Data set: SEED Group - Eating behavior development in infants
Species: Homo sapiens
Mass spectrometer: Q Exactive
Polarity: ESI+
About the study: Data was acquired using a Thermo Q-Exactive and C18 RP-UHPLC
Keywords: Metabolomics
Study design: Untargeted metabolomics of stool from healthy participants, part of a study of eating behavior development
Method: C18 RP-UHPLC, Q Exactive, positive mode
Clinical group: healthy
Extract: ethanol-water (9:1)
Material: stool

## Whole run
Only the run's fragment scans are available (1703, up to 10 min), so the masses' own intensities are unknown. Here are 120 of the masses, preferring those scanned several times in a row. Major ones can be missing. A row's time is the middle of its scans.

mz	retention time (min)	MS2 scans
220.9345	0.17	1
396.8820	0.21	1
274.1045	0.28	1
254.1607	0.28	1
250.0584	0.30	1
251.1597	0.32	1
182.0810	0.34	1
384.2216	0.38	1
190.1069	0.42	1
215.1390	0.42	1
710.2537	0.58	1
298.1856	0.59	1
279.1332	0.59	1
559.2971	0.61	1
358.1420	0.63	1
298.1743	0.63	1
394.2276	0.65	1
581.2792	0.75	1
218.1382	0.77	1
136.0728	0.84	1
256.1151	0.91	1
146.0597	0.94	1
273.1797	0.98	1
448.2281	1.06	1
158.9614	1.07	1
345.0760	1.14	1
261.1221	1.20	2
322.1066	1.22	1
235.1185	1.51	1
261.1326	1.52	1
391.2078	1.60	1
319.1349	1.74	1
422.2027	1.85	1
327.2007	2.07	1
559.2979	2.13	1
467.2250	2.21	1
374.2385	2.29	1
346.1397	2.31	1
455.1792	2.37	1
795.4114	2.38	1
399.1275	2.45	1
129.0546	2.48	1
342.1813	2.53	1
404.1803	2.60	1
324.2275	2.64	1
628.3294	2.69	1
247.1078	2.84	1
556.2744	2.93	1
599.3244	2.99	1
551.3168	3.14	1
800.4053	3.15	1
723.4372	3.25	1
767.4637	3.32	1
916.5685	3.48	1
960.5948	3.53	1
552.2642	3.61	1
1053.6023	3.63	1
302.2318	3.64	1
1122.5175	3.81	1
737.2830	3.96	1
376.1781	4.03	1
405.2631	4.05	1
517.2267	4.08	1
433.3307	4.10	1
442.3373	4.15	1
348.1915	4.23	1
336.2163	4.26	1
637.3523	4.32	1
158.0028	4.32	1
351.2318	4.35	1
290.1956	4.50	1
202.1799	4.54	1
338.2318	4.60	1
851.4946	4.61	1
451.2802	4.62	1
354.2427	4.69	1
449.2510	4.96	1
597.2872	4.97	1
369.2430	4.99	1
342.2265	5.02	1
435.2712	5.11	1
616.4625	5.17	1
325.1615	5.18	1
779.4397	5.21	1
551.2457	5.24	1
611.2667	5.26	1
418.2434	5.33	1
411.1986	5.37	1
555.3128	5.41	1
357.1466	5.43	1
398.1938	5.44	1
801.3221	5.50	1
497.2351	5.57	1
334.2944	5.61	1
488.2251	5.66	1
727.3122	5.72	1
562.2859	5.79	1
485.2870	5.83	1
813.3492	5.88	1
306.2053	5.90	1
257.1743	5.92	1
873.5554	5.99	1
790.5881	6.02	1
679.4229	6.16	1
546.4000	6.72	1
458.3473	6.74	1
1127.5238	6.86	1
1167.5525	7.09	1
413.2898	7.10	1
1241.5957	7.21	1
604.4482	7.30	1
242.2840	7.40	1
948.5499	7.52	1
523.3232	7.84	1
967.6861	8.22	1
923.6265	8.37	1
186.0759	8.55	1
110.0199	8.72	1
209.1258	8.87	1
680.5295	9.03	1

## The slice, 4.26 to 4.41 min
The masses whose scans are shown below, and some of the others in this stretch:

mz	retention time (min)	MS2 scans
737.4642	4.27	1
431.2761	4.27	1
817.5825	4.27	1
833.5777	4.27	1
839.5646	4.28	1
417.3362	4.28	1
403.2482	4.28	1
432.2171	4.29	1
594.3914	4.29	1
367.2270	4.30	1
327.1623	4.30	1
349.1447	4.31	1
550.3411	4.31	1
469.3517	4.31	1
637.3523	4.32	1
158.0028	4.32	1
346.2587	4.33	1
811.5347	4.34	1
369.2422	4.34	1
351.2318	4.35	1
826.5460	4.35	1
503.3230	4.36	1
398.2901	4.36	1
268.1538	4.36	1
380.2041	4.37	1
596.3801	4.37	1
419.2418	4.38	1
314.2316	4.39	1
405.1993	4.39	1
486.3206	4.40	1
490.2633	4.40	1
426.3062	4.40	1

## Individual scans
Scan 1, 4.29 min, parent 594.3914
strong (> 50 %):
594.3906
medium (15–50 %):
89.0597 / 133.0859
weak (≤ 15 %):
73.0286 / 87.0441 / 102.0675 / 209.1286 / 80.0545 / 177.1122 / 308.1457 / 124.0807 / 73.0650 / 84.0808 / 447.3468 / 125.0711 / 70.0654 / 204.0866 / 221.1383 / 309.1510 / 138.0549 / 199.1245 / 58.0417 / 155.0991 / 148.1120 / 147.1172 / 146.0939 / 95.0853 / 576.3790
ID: By mass alone: 148.1120 C10H14N+, 138.0549 C7H8NO2+, 125.0711 C6H9N2O+, 89.0597 C4H9O2+, 87.0441 C4H7O2+, 84.0808 C5H10N+, 73.0650 C4H9O+, 73.0286 C3H5O2+, 70.0654 C4H8N+. Commonly read as 89.0597 (polyethylene glycol unit), though other structures fit.

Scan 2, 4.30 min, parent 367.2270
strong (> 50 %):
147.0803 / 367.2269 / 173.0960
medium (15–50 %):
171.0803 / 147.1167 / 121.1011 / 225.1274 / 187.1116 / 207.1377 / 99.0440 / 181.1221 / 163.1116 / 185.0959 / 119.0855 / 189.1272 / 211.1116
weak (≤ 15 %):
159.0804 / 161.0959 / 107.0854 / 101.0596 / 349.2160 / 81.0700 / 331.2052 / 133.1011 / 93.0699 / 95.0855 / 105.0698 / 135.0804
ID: Ion formula C24H31O3+; adduct and structure open. Confidence 0.99. Class: Steroids and steroid derivatives.
Peaks:
367.2269: C24H31O3+ (precursor)
349.2160: C24H29O2+
331.2052: C24H27O+
225.1274: C16H17O+
211.1116: C15H15O+
207.1377: C13H19O2+
189.1272: C13H17O+
187.1116: C13H15O+
185.0959: C13H13O+
181.1221: C11H17O2+
173.0960: C12H13O+
171.0803: C12H11O+
163.1116: C11H15O+
161.0959: C11H13O+
159.0804: C11H11O+
147.1167: C11H15+
147.0803: C10H11O+
135.0804: C9H11O+
121.1011: C9H13+
119.0855: C9H11+
107.0854: C8H11+
105.0698: C8H9+
101.0596: C5H9O2+
99.0440: C5H7O2+
95.0855: C7H11+
93.0699: C7H9+
81.0700: C6H9+

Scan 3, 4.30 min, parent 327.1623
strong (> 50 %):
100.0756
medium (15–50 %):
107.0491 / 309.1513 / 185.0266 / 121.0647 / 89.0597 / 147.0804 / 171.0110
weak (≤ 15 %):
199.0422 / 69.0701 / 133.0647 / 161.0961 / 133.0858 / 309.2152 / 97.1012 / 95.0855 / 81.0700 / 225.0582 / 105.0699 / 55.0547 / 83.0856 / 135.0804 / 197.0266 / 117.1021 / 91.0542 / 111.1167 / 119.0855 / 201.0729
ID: Best ion formula, uncertain: C17H27O4S+. Confidence 0.76.
Peaks:
309.1513: C17H25O3S+
225.0582: C11H13O3S+
199.0422: C9H11O3S+
197.0266: C9H9O3S+
185.0266: C8H9O3S+
171.0110: C7H7O3S+
161.0961: C11H13O+
147.0804: C10H11O+
135.0804: C9H11O+
133.0647: C9H9O+
121.0647: C8H9O+
111.1167: C8H15+
107.0491: C7H7O+
105.0699: C8H9+
97.1012: C7H13+
95.0855: C7H11+
91.0542: C7H7+
83.0856: C6H11+
81.0700: C6H9+
69.0701: C5H9+
55.0547: C4H7+

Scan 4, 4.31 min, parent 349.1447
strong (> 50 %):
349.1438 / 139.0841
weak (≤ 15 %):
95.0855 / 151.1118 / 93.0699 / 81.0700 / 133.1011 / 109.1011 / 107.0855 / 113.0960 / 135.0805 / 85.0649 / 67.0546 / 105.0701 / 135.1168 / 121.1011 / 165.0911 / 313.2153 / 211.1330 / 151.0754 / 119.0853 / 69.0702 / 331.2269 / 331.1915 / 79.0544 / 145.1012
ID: Best ion formula, uncertain: C17H26NaO4S+. This ion alone may not settle the call.

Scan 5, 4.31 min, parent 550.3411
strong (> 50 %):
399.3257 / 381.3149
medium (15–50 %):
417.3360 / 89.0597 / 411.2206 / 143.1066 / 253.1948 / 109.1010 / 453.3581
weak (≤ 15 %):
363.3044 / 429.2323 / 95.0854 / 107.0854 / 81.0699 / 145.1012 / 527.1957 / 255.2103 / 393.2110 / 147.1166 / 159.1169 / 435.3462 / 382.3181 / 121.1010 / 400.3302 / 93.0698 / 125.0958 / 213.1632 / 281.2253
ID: Ion formula C27H52NO8S+; adduct and structure open.

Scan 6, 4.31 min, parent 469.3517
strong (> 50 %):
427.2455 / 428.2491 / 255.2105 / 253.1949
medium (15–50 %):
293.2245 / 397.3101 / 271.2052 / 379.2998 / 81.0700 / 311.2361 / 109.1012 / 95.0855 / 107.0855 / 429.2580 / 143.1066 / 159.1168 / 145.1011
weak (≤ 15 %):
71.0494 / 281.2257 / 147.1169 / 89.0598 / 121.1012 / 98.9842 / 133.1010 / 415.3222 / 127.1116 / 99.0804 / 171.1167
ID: By mass alone: 171.1167 C13H15+, 159.1168 C12H15+, 147.1169 C11H15+, 145.1011 C11H13+, 143.1066 C8H15O2+, 127.1116 C8H15O+, 121.1012 C9H13+, 109.1012 C8H13+, 107.0855 C8H11+, 99.0804 C6H11O+, 95.0855 C7H11+, 89.0598 C4H9O2+, 81.0700 C6H9+, 71.0494 C4H7O+.

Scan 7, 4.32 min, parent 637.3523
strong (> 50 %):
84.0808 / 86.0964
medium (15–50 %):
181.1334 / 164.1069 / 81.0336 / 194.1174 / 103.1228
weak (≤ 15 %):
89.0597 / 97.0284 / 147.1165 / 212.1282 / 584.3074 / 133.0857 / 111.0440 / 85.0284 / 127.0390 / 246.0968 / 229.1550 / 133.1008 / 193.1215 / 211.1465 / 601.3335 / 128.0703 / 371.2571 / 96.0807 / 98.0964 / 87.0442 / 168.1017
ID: Ranked ion formulas (unconfirmed): C29H53N2O13+, score 0.10. By mass alone: 164.1069 C10H14NO+, 147.1165 C11H15+, 127.0390 C6H7O3+, 111.0440 C6H7O2+, 103.1228 C5H15N2+, 97.0284 C5H5O2+, 89.0597 C4H9O2+, 86.0964 C5H12N+, 85.0284 C4H5O2+, 84.0808 C5H10N+, 81.0336 C5H5O+. Commonly read as 86.0964 (leucine or isoleucine immonium), 84.0808 (lysine or pipecolate immonium), though other structures fit.

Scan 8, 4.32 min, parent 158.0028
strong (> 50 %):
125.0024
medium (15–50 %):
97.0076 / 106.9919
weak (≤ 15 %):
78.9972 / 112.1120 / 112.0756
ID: No confident match or formula.

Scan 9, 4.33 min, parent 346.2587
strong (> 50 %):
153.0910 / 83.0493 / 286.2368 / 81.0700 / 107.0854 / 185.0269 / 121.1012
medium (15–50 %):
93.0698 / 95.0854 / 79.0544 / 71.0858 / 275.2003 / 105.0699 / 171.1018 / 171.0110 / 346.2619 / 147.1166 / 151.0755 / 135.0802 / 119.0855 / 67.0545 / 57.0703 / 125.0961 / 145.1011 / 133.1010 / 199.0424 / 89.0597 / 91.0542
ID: Ion formula C18H36NO5+; adduct and structure open. Confidence 0.99.
Peaks:
346.2619: C18H36NO5+ (precursor)
286.2368: C16H32NO3+
275.2003: C18H27O2+
171.1018: C9H15O3+
153.0910: C9H13O2+
151.0755: C9H11O2+
147.1166: C11H15+
145.1011: C11H13+
135.0802: C9H11O+
125.0961: C8H13O+
121.1012: C9H13+
119.0855: C9H11+
107.0854: C8H11+
105.0699: C8H9+
95.0854: C7H11+
93.0698: C7H9+
91.0542: C7H7+
83.0493: C5H7O+
81.0700: C6H9+
79.0544: C6H7+
71.0858: C5H11+
67.0545: C5H7+
57.0703: C4H9+

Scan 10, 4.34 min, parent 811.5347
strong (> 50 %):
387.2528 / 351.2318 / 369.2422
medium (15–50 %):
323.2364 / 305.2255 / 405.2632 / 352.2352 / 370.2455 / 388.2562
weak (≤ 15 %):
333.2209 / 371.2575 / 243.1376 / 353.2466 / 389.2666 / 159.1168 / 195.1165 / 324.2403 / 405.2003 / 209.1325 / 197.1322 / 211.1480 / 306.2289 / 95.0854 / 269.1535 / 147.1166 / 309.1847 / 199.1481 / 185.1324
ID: By mass alone: 159.1168 C12H15+, 147.1166 C11H15+, 95.0854 C7H11+.

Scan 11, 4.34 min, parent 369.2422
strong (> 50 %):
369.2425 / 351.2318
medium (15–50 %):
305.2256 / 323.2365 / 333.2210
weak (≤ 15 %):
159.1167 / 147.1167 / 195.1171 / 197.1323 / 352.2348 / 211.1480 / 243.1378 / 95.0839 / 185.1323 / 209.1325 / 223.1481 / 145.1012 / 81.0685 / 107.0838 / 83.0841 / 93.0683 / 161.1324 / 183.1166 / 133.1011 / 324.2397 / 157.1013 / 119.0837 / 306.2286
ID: Ion formula C24H33O3+; adduct and structure open. Confidence 1.00. Class: Steroids and steroid derivatives.
Peaks:
369.2425: C24H33O3+ (precursor)
351.2318: C24H31O2+
333.2210: C24H29O+
323.2365: C23H31O+
305.2256: C23H29+
243.1378: C16H19O2+
223.1481: C17H19+
211.1480: C16H19+
209.1325: C16H17+
197.1323: C15H17+
195.1171: C15H15+
185.1323: C14H17+
183.1166: C14H15+
161.1324: C12H17+
159.1167: C12H15+
157.1013: C12H13+
147.1167: C11H15+
145.1012: C11H13+

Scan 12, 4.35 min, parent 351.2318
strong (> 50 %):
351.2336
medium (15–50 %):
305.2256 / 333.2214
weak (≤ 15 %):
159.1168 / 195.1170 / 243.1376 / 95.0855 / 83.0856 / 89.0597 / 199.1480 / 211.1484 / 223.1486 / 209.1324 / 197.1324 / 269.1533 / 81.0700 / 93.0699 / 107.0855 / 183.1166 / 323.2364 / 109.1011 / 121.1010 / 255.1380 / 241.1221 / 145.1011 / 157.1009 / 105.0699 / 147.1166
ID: Ion formula C24H31O2+; adduct and structure open. Confidence 1.00. Class: Steroids and steroid derivatives.
Peaks:
351.2336: C24H31O2+ (precursor)
333.2214: C24H29O+
323.2364: C23H31O+
305.2256: C23H29+
269.1533: C18H21O2+
255.1380: C17H19O2+
243.1376: C16H19O2+
241.1221: C16H17O2+
223.1486: C17H19+
211.1484: C16H19+
209.1324: C16H17+
199.1480: C15H19+
197.1324: C15H17+
195.1170: C15H15+
183.1166: C14H15+
159.1168: C12H15+
157.1009: C12H13+
147.1166: C11H15+
145.1011: C11H13+
121.1010: C9H13+
109.1011: C8H13+
107.0855: C8H11+
105.0699: C8H9+
95.0855: C7H11+
93.0699: C7H9+
83.0856: C6H11+
81.0700: C6H9+

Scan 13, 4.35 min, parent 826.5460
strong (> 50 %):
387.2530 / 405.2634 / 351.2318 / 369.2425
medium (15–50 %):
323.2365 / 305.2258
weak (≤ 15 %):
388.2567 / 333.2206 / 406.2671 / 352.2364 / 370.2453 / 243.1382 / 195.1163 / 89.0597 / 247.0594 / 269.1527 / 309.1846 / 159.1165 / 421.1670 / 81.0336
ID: [2M+NH4]+ of C24H36O5; a weak lead is 3a-7,12-diketo-cholanic-acid, CC(CCC(=O)O)C1CCC2C3C(=O)CC4CC(O)CCC4(C)C3CC(=O)C12C or something close to it. Confidence 0.61. Class: Steroids and steroid derivatives. This ion alone may not settle the call.
Peaks:
405.2634: C24H37O5+
387.2530: C24H35O4+
369.2425: C24H33O3+
351.2318: C24H31O2+
333.2206: C24H29O+
323.2365: C23H31O+
305.2258: C23H29+
243.1382: C16H19O2+
195.1163: C15H15+

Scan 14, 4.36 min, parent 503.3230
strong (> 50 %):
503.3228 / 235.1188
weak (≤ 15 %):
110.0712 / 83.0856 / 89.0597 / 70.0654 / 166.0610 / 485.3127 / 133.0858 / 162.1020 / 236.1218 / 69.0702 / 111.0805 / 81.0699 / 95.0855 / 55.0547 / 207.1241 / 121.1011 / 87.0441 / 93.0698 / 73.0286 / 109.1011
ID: Best ion formula, uncertain: C27H43N4O5+. This spectrum alone may not be enough to confirm it. Confidence 0.57.
Peaks:
503.3228: C27H43N4O5+ (precursor)
485.3127: C27H41N4O4+
235.1188: C11H15N4O2+
166.0610: C7H8N3O2+
162.1020: C9H12N3+
111.0805: C7H11O+
110.0712: C5H8N3+
95.0855: C7H11+
83.0856: C6H11+
81.0699: C6H9+
70.0654: C4H8N+
69.0702: C5H9+

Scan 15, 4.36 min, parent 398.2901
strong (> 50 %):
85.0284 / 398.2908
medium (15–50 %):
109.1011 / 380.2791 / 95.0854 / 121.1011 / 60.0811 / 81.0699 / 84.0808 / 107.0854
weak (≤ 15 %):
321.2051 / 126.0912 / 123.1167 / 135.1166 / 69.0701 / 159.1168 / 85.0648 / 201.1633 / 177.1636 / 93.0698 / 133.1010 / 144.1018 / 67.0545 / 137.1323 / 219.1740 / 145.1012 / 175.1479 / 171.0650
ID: Fragments are those of a acylcarnitine. Mass fits CAR 15:2;O, C22H39NO5, as [M+H]+. The places of the oxygens and of any double bond are not determined.
Peaks:
398.2908: C22H40NO5+ (precursor)
380.2791: C22H38NO4+
321.2051: C19H29O4+
219.1740: C15H23O+
201.1633: C15H21+
177.1636: C13H21+
175.1479: C13H19+
171.0650: C8H11O4+
159.1168: C12H15+
145.1012: C11H13+
144.1018: C7H14NO2+
137.1323: C10H17+
135.1166: C10H15+
126.0912: C7H12NO+
123.1167: C9H15+
121.1011: C9H13+
109.1011: C8H13+
107.0854: C8H11+
95.0854: C7H11+
93.0698: C7H9+
85.0648: C5H9O+
85.0284: C4H5O2+
84.0808: C5H10N+
81.0699: C6H9+
69.0701: C5H9+
67.0545: C5H7+
60.0811: C3H10N+

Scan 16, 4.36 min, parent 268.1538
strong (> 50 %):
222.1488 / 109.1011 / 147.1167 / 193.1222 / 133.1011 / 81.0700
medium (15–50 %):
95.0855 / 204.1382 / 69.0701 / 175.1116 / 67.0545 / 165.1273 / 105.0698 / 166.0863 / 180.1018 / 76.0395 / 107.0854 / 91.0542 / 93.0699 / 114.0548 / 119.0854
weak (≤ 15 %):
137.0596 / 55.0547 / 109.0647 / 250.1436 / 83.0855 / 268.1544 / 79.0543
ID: Ion formula C14H22NO4+; adduct and structure open. Confidence 1.00. Class: Carboxylic acids and derivatives.
Peaks:
268.1544: C14H22NO4+ (precursor)
250.1436: C14H20NO3+
222.1488: C13H20NO2+
204.1382: C13H18NO+
193.1222: C12H17O2+
180.1018: C10H14NO2+
175.1116: C12H15O+
166.0863: C9H12NO2+
165.1273: C11H17O+
147.1167: C11H15+
137.0596: C8H9O2+
119.0854: C9H11+
114.0548: C5H8NO2+
109.1011: C8H13+
109.0647: C7H9O+
107.0854: C8H11+
105.0698: C8H9+
95.0855: C7H11+
93.0699: C7H9+
91.0542: C7H7+
83.0855: C6H11+
81.0700: C6H9+
79.0543: C6H7+
76.0395: C2H6NO2+
69.0701: C5H9+
67.0545: C5H7+
55.0547: C4H7+

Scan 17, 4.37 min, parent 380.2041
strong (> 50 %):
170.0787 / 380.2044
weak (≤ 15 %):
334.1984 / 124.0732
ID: C18H31NNaO6+; most likely C18H31NO6 as [M+Na]+. No structure assigned. Confidence 0.99.
Peaks:
380.2044: C18H31NNaO6+ (precursor)
334.1984: C17H29NNaO4+
170.0787: C6H13NNaO3+
124.0732: C5H11NNaO+

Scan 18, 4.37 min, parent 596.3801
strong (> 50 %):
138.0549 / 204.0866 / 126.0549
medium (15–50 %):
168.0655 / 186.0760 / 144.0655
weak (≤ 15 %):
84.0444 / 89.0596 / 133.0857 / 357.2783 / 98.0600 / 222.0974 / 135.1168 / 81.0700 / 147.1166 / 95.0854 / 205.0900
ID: [M+H]+ of C32H53NO9; a weak lead is CC(=O)NC1C(OC2CC3C4CCC(C(C)CCC(=O)O)C4(C)CCC3C3(C)CCC(O)CC23)OC(CO)C(O)C1O or something close to it. Confidence 0.52. Class: Steroids and steroid derivatives.
Structure candidates for C32H53NO9 [M+H]+, most likely first:
CC(=O)NC1C(OC2CC3C4CCC(C(C)CCC(=O)O)C4(C)CCC3C3(C)CCC(O)CC23)OC(CO)C(O)C1O 11%
CC(=O)NC1C(OC2CCC3(C)C(C2)CC(O)C2C3CCC3(C)C(C(C)CCC(=O)O)CCC23)OC(CO)C(O)C1O 8%
CC(=O)NC1C(OC2CC3CC(O)CCC3(C)C3CCC4(C)C(C(C)CCC(=O)O)CCC4C23)OC(CO)C(O)C1O 5%
CC(=O)NC1C(OC2CCC3(C)C(CCC4C3CC(O)C3(C)C(C(C)CCC(=O)O)CCC43)C2)OC(CO)C(O)C1O 5%
CC(=O)NC1C(OC2CCC3(C)C(C2)C(O)CC2C4CCC(C(C)CCC(=O)O)C4(C)CCC23)OC(CO)C(O)C1O 4%
none of these 67%
Peaks:
357.2783: C24H37O2+
222.0974: C8H16NO6+
204.0866: C8H14NO5+
186.0760: C8H12NO4+
168.0655: C8H10NO3+
144.0655: C6H10NO3+
138.0549: C7H8NO2+
126.0549: C6H8NO2+
98.0600: C5H8NO+
84.0444: C4H6NO+

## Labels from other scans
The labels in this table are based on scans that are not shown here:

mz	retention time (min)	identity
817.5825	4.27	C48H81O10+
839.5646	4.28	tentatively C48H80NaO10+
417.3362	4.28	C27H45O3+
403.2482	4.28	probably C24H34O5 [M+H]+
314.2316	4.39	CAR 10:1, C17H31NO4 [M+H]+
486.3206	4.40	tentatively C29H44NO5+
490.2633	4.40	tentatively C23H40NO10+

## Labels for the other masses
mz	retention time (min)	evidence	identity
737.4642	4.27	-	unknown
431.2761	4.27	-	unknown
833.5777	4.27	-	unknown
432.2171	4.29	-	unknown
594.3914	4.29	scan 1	unknown
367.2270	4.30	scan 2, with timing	probably [M+H-2H2O]+ of the molecule that gives 403.2482 (C24H34O5)
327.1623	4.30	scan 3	tentatively C17H27O4S+
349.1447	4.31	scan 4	tentatively C17H26NaO4S+
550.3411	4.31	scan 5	probably C27H52NO8S+
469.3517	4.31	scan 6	unknown
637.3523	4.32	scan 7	unknown
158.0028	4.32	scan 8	unknown
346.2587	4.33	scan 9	C18H36NO5+
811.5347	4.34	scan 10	unknown
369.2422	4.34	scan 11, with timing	probably [M+H-2H2O]+ of the molecule that gives 826.5460 (tentatively 3a-7,12-diketo-cholanic-acid or an isomer)
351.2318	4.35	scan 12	C24H31O2+
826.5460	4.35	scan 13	tentatively 3a-7,12-diketo-cholanic-acid or an isomer, C24H36O5 [2M+NH4]+
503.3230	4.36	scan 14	tentatively C27H43N4O5+
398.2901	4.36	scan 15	CAR 15:2;O, C22H39NO5 [M+H]+
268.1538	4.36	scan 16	C14H22NO4+
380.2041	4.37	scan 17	probably C18H31NO6 [M+Na]+
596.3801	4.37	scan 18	tentatively CC(=O)NC1C(OC2CC3C4CCC(C(C)CCC(=O)O)C4(C)CCC3C3(C)CCC(O)CC23)OC(CO)C(O)C1O or an isomer, C32H53NO9 [M+H]+
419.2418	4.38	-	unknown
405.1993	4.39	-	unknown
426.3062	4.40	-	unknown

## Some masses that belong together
- At 4.28 min, 2 masses probably come from one molecule, C24H34O5: 403.2482 [M+H]+ and 367.2270 [M+H-2H2O]+.
- At 4.35 min, 2 masses probably come from one molecule, tentatively 3a-7,12-diketo-cholanic-acid or an isomer (C24H36O5): 826.5460 [2M+NH4]+ and 369.2422 [M+H-2H2O]+.